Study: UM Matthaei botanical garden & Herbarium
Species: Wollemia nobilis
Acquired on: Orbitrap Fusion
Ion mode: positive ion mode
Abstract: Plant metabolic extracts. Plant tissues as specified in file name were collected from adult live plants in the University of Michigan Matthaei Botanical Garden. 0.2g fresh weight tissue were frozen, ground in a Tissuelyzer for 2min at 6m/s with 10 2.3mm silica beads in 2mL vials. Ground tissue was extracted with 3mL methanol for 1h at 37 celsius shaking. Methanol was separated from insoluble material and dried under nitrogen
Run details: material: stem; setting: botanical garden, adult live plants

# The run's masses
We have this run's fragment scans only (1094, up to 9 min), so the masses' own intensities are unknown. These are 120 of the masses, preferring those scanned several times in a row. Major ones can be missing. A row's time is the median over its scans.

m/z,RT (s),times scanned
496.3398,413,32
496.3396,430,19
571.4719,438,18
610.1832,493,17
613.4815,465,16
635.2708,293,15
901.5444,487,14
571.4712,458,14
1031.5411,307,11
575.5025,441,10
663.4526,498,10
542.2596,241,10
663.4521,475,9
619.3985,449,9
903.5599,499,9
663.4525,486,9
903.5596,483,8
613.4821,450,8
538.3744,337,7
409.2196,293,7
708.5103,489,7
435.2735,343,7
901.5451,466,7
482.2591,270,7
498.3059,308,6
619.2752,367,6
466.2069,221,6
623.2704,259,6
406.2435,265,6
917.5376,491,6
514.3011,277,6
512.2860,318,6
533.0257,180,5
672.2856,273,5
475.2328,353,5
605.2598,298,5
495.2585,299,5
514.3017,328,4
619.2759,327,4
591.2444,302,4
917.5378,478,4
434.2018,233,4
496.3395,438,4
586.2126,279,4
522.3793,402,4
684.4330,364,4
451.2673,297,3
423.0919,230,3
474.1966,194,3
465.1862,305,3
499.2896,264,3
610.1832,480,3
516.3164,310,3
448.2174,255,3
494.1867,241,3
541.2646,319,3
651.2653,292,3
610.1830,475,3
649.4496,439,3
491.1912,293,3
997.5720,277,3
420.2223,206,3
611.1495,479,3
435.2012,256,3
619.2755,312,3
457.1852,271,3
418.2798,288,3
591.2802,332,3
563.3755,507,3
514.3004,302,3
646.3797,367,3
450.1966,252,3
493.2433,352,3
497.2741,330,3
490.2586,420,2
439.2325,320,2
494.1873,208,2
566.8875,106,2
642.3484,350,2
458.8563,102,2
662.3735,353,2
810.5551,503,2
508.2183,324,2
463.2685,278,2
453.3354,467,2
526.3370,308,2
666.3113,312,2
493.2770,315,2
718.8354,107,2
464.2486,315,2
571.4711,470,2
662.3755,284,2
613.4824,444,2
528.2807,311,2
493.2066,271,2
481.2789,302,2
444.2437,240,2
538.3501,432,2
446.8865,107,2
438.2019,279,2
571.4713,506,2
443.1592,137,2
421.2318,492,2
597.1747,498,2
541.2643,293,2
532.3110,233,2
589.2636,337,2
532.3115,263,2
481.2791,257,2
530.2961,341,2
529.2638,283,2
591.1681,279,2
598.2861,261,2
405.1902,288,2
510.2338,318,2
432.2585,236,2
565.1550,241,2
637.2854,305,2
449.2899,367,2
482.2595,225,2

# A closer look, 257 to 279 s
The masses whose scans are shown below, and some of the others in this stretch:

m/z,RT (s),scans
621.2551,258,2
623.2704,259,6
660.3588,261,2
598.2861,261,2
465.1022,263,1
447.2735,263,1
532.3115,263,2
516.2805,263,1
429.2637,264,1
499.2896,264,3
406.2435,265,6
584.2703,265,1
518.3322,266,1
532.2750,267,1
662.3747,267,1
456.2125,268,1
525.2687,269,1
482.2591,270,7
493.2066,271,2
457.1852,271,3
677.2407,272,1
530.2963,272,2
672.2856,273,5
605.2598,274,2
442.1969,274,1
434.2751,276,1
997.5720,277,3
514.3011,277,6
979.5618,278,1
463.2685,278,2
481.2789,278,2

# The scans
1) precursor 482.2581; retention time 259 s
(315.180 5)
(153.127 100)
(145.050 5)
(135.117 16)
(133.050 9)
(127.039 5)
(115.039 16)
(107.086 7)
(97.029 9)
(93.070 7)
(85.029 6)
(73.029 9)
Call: C21H40NO11+; most likely C21H36O11 as [M+NH4]+. No structure assigned.
Peaks:
m/z 315.180 C16H27O6+
m/z 153.127 C10H17O+
m/z 145.050 C6H9O4+
m/z 135.117 C10H15+
m/z 133.050 C5H9O4+
m/z 127.039 C6H7O3+
m/z 115.039 C5H7O3+
m/z 107.086 C8H11+
m/z 97.029 C5H5O2+
m/z 93.070 C7H9+
m/z 85.029 C4H5O2+
m/z 73.029 C3H5O2+

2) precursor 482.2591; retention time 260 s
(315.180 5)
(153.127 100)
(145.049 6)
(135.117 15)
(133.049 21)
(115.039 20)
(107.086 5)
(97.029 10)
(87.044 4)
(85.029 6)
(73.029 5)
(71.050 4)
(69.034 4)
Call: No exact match. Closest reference: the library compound, CC(O)C=CC1C(C)CC(OC2OC(COC3OCC(O)(CO)C3O)C(O)C(O)C2O)CC1(C)C ([M+NH4]+ 524.3065), shifted by -42.0470 (-C3H6). 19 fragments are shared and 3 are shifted. Ion C21H40NO11+, neutral C21H36O11. The link is tentative.
Peaks:
m/z 315.180 C16H27O6+
m/z 153.127 C10H17O+
m/z 145.049 C6H9O4+
m/z 135.117 C10H15+
m/z 133.049 C5H9O4+
m/z 115.039 C5H7O3+
m/z 107.086 C8H11+
m/z 97.029 C5H5O2+
m/z 87.044 C4H7O2+
m/z 85.029 C4H5O2+
m/z 69.034 C4H5O+

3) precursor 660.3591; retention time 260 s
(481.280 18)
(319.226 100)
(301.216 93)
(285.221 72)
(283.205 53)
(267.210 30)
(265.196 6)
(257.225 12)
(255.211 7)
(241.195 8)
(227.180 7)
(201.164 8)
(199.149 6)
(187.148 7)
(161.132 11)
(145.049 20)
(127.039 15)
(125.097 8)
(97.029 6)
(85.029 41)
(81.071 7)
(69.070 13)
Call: C32H54NO13+; most likely C32H50O13 as [M+NH4]+. No structure assigned.
Peaks:
m/z 481.280 C26H41O8+
m/z 319.226 C20H31O3+
m/z 301.216 C20H29O2+
m/z 285.221 C20H29O+
m/z 283.205 C20H27O+
m/z 267.210 C20H27+
m/z 265.196 C20H25+
m/z 257.225 C19H29+
m/z 255.211 C19H27+
m/z 241.195 C18H25+
m/z 227.180 C17H23+
m/z 201.164 C15H21+
m/z 187.148 C14H19+
m/z 161.132 C12H17+
m/z 145.049 C6H9O4+
m/z 127.039 C6H7O3+
m/z 125.097 C8H13O+
m/z 97.029 C5H5O2+
m/z 85.029 C4H5O2+
m/z 81.071 C6H9+
m/z 69.070 C5H9+

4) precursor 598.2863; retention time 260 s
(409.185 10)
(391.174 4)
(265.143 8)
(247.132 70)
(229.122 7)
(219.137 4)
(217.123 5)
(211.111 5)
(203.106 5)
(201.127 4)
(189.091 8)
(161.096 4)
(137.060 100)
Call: C29H44NO12+; most likely C29H40O12 as [M+NH4]+. No structure assigned.
Peaks:
m/z 409.185 C21H29O8+
m/z 391.174 C21H27O7+
m/z 265.143 C15H21O4+
m/z 247.132 C15H19O3+
m/z 229.122 C15H17O2+
m/z 219.137 C14H19O2+
m/z 217.123 C14H17O2+
m/z 211.111 C15H15O+
m/z 203.106 C13H15O2+
m/z 201.127 C14H17O+
m/z 189.091 C12H13O2+
m/z 161.096 C11H13O+
m/z 137.060 C8H9O2+

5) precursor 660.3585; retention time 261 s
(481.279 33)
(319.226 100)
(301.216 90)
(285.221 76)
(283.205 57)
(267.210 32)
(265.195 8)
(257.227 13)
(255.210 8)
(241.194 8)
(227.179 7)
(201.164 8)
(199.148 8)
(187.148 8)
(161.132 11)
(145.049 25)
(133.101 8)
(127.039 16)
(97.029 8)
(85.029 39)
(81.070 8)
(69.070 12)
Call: C32H54NO13+; most likely C32H50O13 as [M+NH4]+. No structure assigned.
Peaks:
m/z 481.279 C26H41O8+
m/z 319.226 C20H31O3+
m/z 301.216 C20H29O2+
m/z 285.221 C20H29O+
m/z 283.205 C20H27O+
m/z 267.210 C20H27+
m/z 265.195 C20H25+
m/z 257.227 C19H29+
m/z 255.210 C19H27+
m/z 241.194 C18H25+
m/z 227.179 C17H23+
m/z 201.164 C15H21+
m/z 199.148 C15H19+
m/z 187.148 C14H19+
m/z 161.132 C12H17+
m/z 145.049 C6H9O4+
m/z 133.101 C10H13+
m/z 127.039 C6H7O3+
m/z 97.029 C5H5O2+
m/z 85.029 C4H5O2+
m/z 81.070 C6H9+
m/z 69.070 C5H9+

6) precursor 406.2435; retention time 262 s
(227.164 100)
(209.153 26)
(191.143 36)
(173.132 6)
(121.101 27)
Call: C19H36NO8+; most likely C19H32O8 as [M+NH4]+. No structure assigned.
Peaks:
m/z 227.164 C13H23O3+
m/z 209.153 C13H21O2+
m/z 191.143 C13H19O+
m/z 173.132 C13H17+
m/z 121.101 C9H13+

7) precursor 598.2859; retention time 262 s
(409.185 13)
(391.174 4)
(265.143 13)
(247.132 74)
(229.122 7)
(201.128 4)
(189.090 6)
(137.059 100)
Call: C29H44NO12+; most likely C29H40O12 as [M+NH4]+. No structure assigned.
Peaks:
m/z 409.185 C21H29O8+
m/z 391.174 C21H27O7+
m/z 265.143 C15H21O4+
m/z 247.132 C15H19O3+
m/z 229.122 C15H17O2+
m/z 189.090 C12H13O2+
m/z 137.059 C8H9O2+

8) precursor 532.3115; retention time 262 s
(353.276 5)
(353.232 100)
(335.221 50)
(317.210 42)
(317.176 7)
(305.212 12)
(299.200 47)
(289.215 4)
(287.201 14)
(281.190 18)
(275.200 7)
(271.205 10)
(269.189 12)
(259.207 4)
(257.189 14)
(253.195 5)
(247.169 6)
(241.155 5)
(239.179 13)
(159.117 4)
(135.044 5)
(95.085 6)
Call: C26H46NO10+; most likely C26H42O10 as [M+NH4]+. No structure assigned.
Peaks:
m/z 353.232 C20H33O5+
m/z 335.221 C20H31O4+
m/z 305.212 C19H29O3+
m/z 289.215 C19H29O2+
m/z 287.201 C19H27O2+
m/z 281.190 C20H25O+
m/z 275.200 C18H27O2+
m/z 271.205 C19H27O+
m/z 269.189 C19H25O+
m/z 257.189 C18H25O+
m/z 253.195 C19H25+
m/z 247.169 C16H23O2+
m/z 239.179 C18H23+
m/z 159.117 C12H15+
m/z 135.044 C8H7O2+
m/z 95.085 C7H11+

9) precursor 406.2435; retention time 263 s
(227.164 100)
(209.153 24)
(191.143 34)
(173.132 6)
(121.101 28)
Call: C19H36NO8+; most likely C19H32O8 as [M+NH4]+. No structure assigned.
Peaks:
m/z 227.164 C13H23O3+
m/z 209.153 C13H21O2+
m/z 191.143 C13H19O+
m/z 173.132 C13H17+
m/z 121.101 C9H13+

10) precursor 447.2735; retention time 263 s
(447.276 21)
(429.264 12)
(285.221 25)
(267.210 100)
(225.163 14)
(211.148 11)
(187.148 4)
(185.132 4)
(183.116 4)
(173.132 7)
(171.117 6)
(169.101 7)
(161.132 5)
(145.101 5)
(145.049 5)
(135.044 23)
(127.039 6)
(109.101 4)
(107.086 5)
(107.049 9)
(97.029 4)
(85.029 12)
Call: The ion is C26H39O6+.
Peaks:
m/z 447.276 C26H39O6+ (precursor)
m/z 429.264 C26H37O5+ (loss of H2O)
m/z 285.221 C20H29O+
m/z 267.210 C20H27+
m/z 225.163 C17H21+
m/z 211.148 C16H19+
m/z 187.148 C14H19+
m/z 185.132 C14H17+
m/z 183.116 C14H15+
m/z 173.132 C13H17+
m/z 171.117 C13H15+
m/z 169.101 C13H13+
m/z 161.132 C12H17+
m/z 145.101 C11H13+
m/z 145.049 C6H9O4+
m/z 135.044 C8H7O2+
m/z 127.039 C6H7O3+
m/z 109.101 C8H13+
m/z 107.086 C8H11+
m/z 107.049 C7H7O+
m/z 97.029 C5H5O2+
m/z 85.029 C4H5O2+

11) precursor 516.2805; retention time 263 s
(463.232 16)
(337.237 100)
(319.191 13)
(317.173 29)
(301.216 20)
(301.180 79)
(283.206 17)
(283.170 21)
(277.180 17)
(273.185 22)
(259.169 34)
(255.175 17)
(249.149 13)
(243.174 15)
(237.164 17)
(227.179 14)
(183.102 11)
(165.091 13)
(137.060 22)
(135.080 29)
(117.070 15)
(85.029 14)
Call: Ion formula probably C25H42NO10+.
Peaks:
m/z 463.232 C25H35O8+ (loss of 2 H2O + NH3)
m/z 337.237 C20H33O4+
m/z 319.191 C19H27O4+
m/z 301.216 C20H29O2+
m/z 283.206 C20H27O+
m/z 283.170 C19H23O2+
m/z 277.180 C17H25O3+
m/z 273.185 C18H25O2+
m/z 259.169 C17H23O2+
m/z 255.175 C18H23O+
m/z 249.149 C15H21O3+
m/z 243.174 C17H23O+
m/z 237.164 C18H21+
m/z 227.179 C17H23+
m/z 183.102 C10H15O3+
m/z 165.091 C10H13O2+
m/z 137.060 C8H9O2+
m/z 135.080 C9H11O+
m/z 117.070 C9H9+
m/z 85.029 C4H5O2+

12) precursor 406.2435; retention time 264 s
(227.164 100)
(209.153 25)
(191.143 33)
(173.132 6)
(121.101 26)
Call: C19H36NO8+; most likely C19H32O8 as [M+NH4]+. No structure assigned.
Peaks:
m/z 227.164 C13H23O3+
m/z 209.153 C13H21O2+
m/z 191.143 C13H19O+
m/z 173.132 C13H17+
m/z 121.101 C9H13+

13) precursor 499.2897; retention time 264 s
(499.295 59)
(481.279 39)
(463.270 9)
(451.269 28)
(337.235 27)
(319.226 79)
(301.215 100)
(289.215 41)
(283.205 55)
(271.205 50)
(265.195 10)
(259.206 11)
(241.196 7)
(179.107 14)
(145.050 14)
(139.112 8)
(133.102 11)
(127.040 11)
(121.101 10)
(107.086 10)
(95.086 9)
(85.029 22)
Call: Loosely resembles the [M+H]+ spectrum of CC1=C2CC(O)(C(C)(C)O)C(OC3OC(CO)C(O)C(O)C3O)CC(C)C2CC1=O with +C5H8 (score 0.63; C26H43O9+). Ranked ion formulas (unconfirmed): C27H39N4O5+, score 0.12. Losses from the precursor: H2O to 481.279, C6H10O5 to 337.235, C6H12O6 to 319.226. Low-mass fragments fit 139.112 C9H15O+, 127.040 C6H7O3+, 121.101 C9H13+, 107.086 C8H11+, 95.086 C7H11+, 85.029 C4H5O2+.

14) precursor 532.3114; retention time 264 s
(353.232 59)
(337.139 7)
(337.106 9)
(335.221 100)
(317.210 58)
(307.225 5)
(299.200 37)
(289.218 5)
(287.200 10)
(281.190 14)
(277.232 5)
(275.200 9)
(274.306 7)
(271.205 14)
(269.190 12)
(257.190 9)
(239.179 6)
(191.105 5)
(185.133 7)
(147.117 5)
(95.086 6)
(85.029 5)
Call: C26H46NO10+; most likely C26H42O10 as [M+NH4]+. No structure assigned.
Peaks:
m/z 353.232 C20H33O5+
m/z 335.221 C20H31O4+
m/z 287.200 C19H27O2+
m/z 281.190 C20H25O+
m/z 275.200 C18H27O2+
m/z 271.205 C19H27O+
m/z 269.190 C19H25O+
m/z 257.190 C18H25O+
m/z 239.179 C18H23+
m/z 147.117 C11H15+
m/z 95.086 C7H11+
m/z 85.029 C4H5O2+

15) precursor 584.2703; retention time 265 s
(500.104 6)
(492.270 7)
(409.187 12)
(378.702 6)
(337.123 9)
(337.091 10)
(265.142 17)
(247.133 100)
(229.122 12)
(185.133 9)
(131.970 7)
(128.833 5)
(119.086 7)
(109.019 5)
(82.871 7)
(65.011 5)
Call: C28H42NO12+; most likely C28H38O12 as [M+NH4]+. No structure assigned.
Peaks:
m/z 409.187 C21H29O8+
m/z 337.091 C16H17O8+
m/z 265.142 C15H21O4+
m/z 247.133 C15H19O3+
m/z 229.122 C15H17O2+
m/z 185.133 C14H17+
m/z 119.086 C9H11+

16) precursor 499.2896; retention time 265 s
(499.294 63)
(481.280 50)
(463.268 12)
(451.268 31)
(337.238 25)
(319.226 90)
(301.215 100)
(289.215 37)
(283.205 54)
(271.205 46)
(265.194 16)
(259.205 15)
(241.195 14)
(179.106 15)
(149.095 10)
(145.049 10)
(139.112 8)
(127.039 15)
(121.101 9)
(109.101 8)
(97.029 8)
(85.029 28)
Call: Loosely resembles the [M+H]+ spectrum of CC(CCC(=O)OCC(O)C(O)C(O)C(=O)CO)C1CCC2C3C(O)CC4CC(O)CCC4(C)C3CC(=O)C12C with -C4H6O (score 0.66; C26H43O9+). Ranked ion formulas (unconfirmed): C26H43O9+, score 0.88. Assuming C26H43O9+: assigned product ions: 481.280 C26H41O8+, 463.268 C26H39O7+, 451.268 C25H39O7+, 337.238 C20H33O4+, 319.226 C20H31O3+, 301.215 C20H29O2+, 289.215 C19H29O2+, 271.205 C19H27O+, 265.194 C20H25+, 259.205 C18H27O+, 241.195 C18H25+, 179.106 C11H15O2+, 149.095 C10H13O+, 145.049 C6H9O4+, 139.112 C9H15O+, 127.039 C6H7O3+, 121.101 C9H13+, 109.101 C8H13+, 97.029 C5H5O2+, 85.029 C4H5O2+. Losses from the precursor: H2O to 481.280, 2 H2O to 463.268, C6H10O5 to 337.238, C6H12O6 to 319.226.

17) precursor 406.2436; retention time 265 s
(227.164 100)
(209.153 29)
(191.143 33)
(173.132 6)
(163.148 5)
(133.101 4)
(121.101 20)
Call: C19H36NO8+; most likely C19H32O8 as [M+NH4]+. No structure assigned.
Peaks:
m/z 227.164 C13H23O3+
m/z 209.153 C13H21O2+
m/z 191.143 C13H19O+
m/z 173.132 C13H17+
m/z 163.148 C12H19+
m/z 133.101 C10H13+
m/z 121.101 C9H13+

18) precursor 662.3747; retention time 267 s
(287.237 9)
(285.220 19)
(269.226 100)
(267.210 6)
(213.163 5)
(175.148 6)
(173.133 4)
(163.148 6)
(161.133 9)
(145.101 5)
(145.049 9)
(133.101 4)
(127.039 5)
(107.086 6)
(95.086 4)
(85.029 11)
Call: C32H56NO13+; most likely C32H52O13 as [M+NH4]+. No structure assigned. Likely class: Prenol lipids.
Peaks:
m/z 287.237 C20H31O+
m/z 285.220 C20H29O+
m/z 269.226 C20H29+
m/z 267.210 C20H27+
m/z 213.163 C16H21+
m/z 175.148 C13H19+
m/z 173.133 C13H17+
m/z 163.148 C12H19+
m/z 161.133 C12H17+
m/z 145.101 C11H13+
m/z 145.049 C6H9O4+
m/z 133.101 C10H13+
m/z 127.039 C6H7O3+
m/z 107.086 C8H11+
m/z 95.086 C7H11+
m/z 85.029 C4H5O2+

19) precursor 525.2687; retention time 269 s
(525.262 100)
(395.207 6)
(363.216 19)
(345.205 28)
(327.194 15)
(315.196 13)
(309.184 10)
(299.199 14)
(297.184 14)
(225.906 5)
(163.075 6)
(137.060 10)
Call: Ranked ion formulas (unconfirmed): C27H41O10+, score 0.88. If right, neutral C27H40O10, [M+H]+. Assuming C27H41O10+: fragment formulas: 395.207 C21H31O7+, 363.216 C21H31O5+, 345.205 C21H29O4+, 327.194 C21H27O3+, 315.196 C20H27O3+, 299.199 C20H27O2+, 297.184 C20H25O2+, 163.075 C10H11O2+, 137.060 C8H9O2+. Losses from the precursor: C6H10O5 to 363.216, C6H12O6 to 345.205.

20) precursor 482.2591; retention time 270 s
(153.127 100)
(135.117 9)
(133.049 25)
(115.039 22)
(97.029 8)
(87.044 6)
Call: C21H40NO11+; most likely C21H36O11 as [M+NH4]+. No structure assigned.
Ranked candidates for C21H36O11 [M+NH4]+:
0.13 C=CC1(C)CCC(C(C)(C)OC2OC(COC3OCC(O)(CO)C3O)C(O)C(O)C2O)O1
0.04 CC1(C)C2CCC(O)(COC3OC(COC4OCC(O)(CO)C4O)C(O)C(O)C3O)C1C2
0.04 CC1(C)OC2(C)CCC1CC2OC1OC(COC2OCC(O)(CO)C2O)C(O)C(O)C1O
0.04 Linalool oxide D 3-[apiosyl-(1->6)-glucoside], C=CC1(C)CCC(OC2OC(COC3OCC(O)(CO)C3O)C(O)C(O)C2O)C(C)(C)O1
0.75 none of these
Peaks:
m/z 153.127 C10H17O+
m/z 135.117 C10H15+
m/z 133.049 C5H9O4+
m/z 115.039 C5H7O3+
m/z 97.029 C5H5O2+
m/z 87.044 C4H7O2+

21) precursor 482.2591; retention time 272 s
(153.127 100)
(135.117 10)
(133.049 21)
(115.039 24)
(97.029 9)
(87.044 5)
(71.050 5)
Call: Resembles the [M+NH4]+ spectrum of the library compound (CC(O)C=CC1C(C)CC(OC2OC(COC3OCC(O)(CO)C3O)C(O)C(O)C2O)CC1(C)C, m/z 524.3065); the precursor differs by -C3H6. (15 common, 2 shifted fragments) So [M+NH4]+ of C21H36O11. The formula is firmer than the structure.
Peaks:
m/z 153.127 C10H17O+
m/z 135.117 C10H15+
m/z 133.049 C5H9O4+
m/z 115.039 C5H7O3+
m/z 97.029 C5H5O2+
m/z 87.044 C4H7O2+

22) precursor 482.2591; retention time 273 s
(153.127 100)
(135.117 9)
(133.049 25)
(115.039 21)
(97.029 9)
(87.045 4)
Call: C21H40NO11+; most likely C21H36O11 as [M+NH4]+. No structure assigned.
Ranked candidates for C21H36O11 [M+NH4]+:
0.13 C=CC1(C)CCC(C(C)(C)OC2OC(COC3OCC(O)(CO)C3O)C(O)C(O)C2O)O1
0.04 CC1(C)C2CCC(O)(COC3OC(COC4OCC(O)(CO)C4O)C(O)C(O)C3O)C1C2
0.04 CC1(C)OC2(C)CCC1CC2OC1OC(COC2OCC(O)(CO)C2O)C(O)C(O)C1O
0.04 Linalool oxide D 3-[apiosyl-(1->6)-glucoside], C=CC1(C)CCC(OC2OC(COC3OCC(O)(CO)C3O)C(O)C(O)C2O)C(C)(C)O1
0.75 none of these
Peaks:
m/z 153.127 C10H17O+
m/z 135.117 C10H15+
m/z 133.049 C5H9O4+
m/z 115.039 C5H7O3+
m/z 97.029 C5H5O2+
m/z 87.045 C4H7O2+

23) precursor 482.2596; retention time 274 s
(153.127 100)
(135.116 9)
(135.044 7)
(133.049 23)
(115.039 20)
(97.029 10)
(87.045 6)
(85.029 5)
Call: C21H40NO11+; most likely C21H36O11 as [M+NH4]+. No structure assigned.
Ranked candidates for C21H36O11 [M+NH4]+:
0.13 C=CC1(C)CCC(C(C)(C)OC2OC(COC3OCC(O)(CO)C3O)C(O)C(O)C2O)O1
0.04 CC1(C)C2CCC(O)(COC3OC(COC4OCC(O)(CO)C4O)C(O)C(O)C3O)C1C2
0.04 CC1(C)OC2(C)CCC1CC2OC1OC(COC2OCC(O)(CO)C2O)C(O)C(O)C1O
0.04 Linalool oxide D 3-[apiosyl-(1->6)-glucoside], C=CC1(C)CCC(OC2OC(COC3OCC(O)(CO)C3O)C(O)C(O)C2O)C(C)(C)O1
0.75 none of these
Peaks:
m/z 153.127 C10H17O+
m/z 135.116 C10H15+
m/z 135.044 C8H7O2+
m/z 133.049 C5H9O4+
m/z 115.039 C5H7O3+
m/z 97.029 C5H5O2+
m/z 87.045 C4H7O2+
m/z 85.029 C4H5O2+

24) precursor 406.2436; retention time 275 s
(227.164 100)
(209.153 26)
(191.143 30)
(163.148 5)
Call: C19H36NO8+; most likely C19H32O8 as [M+NH4]+. No structure assigned.
Peaks:
m/z 227.164 C13H23O3+
m/z 209.153 C13H21O2+
m/z 191.143 C13H19O+
m/z 163.148 C12H19+

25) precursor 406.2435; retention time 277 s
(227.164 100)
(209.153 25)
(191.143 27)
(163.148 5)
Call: C19H36NO8+; most likely C19H32O8 as [M+NH4]+. No structure assigned.
Peaks:
m/z 227.164 C13H23O3+
m/z 209.153 C13H21O2+
m/z 191.143 C13H19O+
m/z 163.148 C12H19+

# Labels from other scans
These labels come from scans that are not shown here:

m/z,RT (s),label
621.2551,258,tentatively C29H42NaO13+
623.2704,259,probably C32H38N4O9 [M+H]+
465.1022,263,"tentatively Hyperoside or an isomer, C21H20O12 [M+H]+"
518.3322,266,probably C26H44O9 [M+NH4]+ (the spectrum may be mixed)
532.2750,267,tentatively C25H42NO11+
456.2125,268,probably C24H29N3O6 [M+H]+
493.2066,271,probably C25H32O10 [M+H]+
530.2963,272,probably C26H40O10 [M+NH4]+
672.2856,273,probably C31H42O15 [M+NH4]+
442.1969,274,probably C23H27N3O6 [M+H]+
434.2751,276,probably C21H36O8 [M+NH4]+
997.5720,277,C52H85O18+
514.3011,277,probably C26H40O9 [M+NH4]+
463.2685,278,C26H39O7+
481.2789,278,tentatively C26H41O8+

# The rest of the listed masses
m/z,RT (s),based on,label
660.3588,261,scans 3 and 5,probably C32H50O13 [M+NH4]+
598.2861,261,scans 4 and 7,probably C29H40O12 [M+NH4]+
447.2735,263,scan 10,C26H39O6+
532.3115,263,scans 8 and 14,probably C26H42O10 [M+NH4]+
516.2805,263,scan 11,tentatively C25H42NO10+
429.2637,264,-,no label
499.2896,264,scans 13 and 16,no label
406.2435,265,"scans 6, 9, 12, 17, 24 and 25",probably C19H32O8 [M+NH4]+
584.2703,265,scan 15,probably C28H38O12 [M+NH4]+
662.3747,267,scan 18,probably C32H52O13 [M+NH4]+
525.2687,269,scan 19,no label
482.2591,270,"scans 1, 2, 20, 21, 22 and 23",probably C21H36O11 [M+NH4]+
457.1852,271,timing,probably [M+H-2H2O]+ of the molecule that gives 493.2066 (C25H32O10)
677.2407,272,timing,probably [M+Na]+ of the molecule that gives 672.2856 (C31H42O15)
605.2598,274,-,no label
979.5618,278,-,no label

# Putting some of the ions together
- At 271 s, 2 masses probably come from one molecule, C25H32O10: 493.2066 [M+H]+ and 457.1852 [M+H-2H2O]+.
- At 273 s, 2 masses probably come from one molecule, C31H42O15: 672.2856 [M+NH4]+ and 677.2407 [M+Na]+.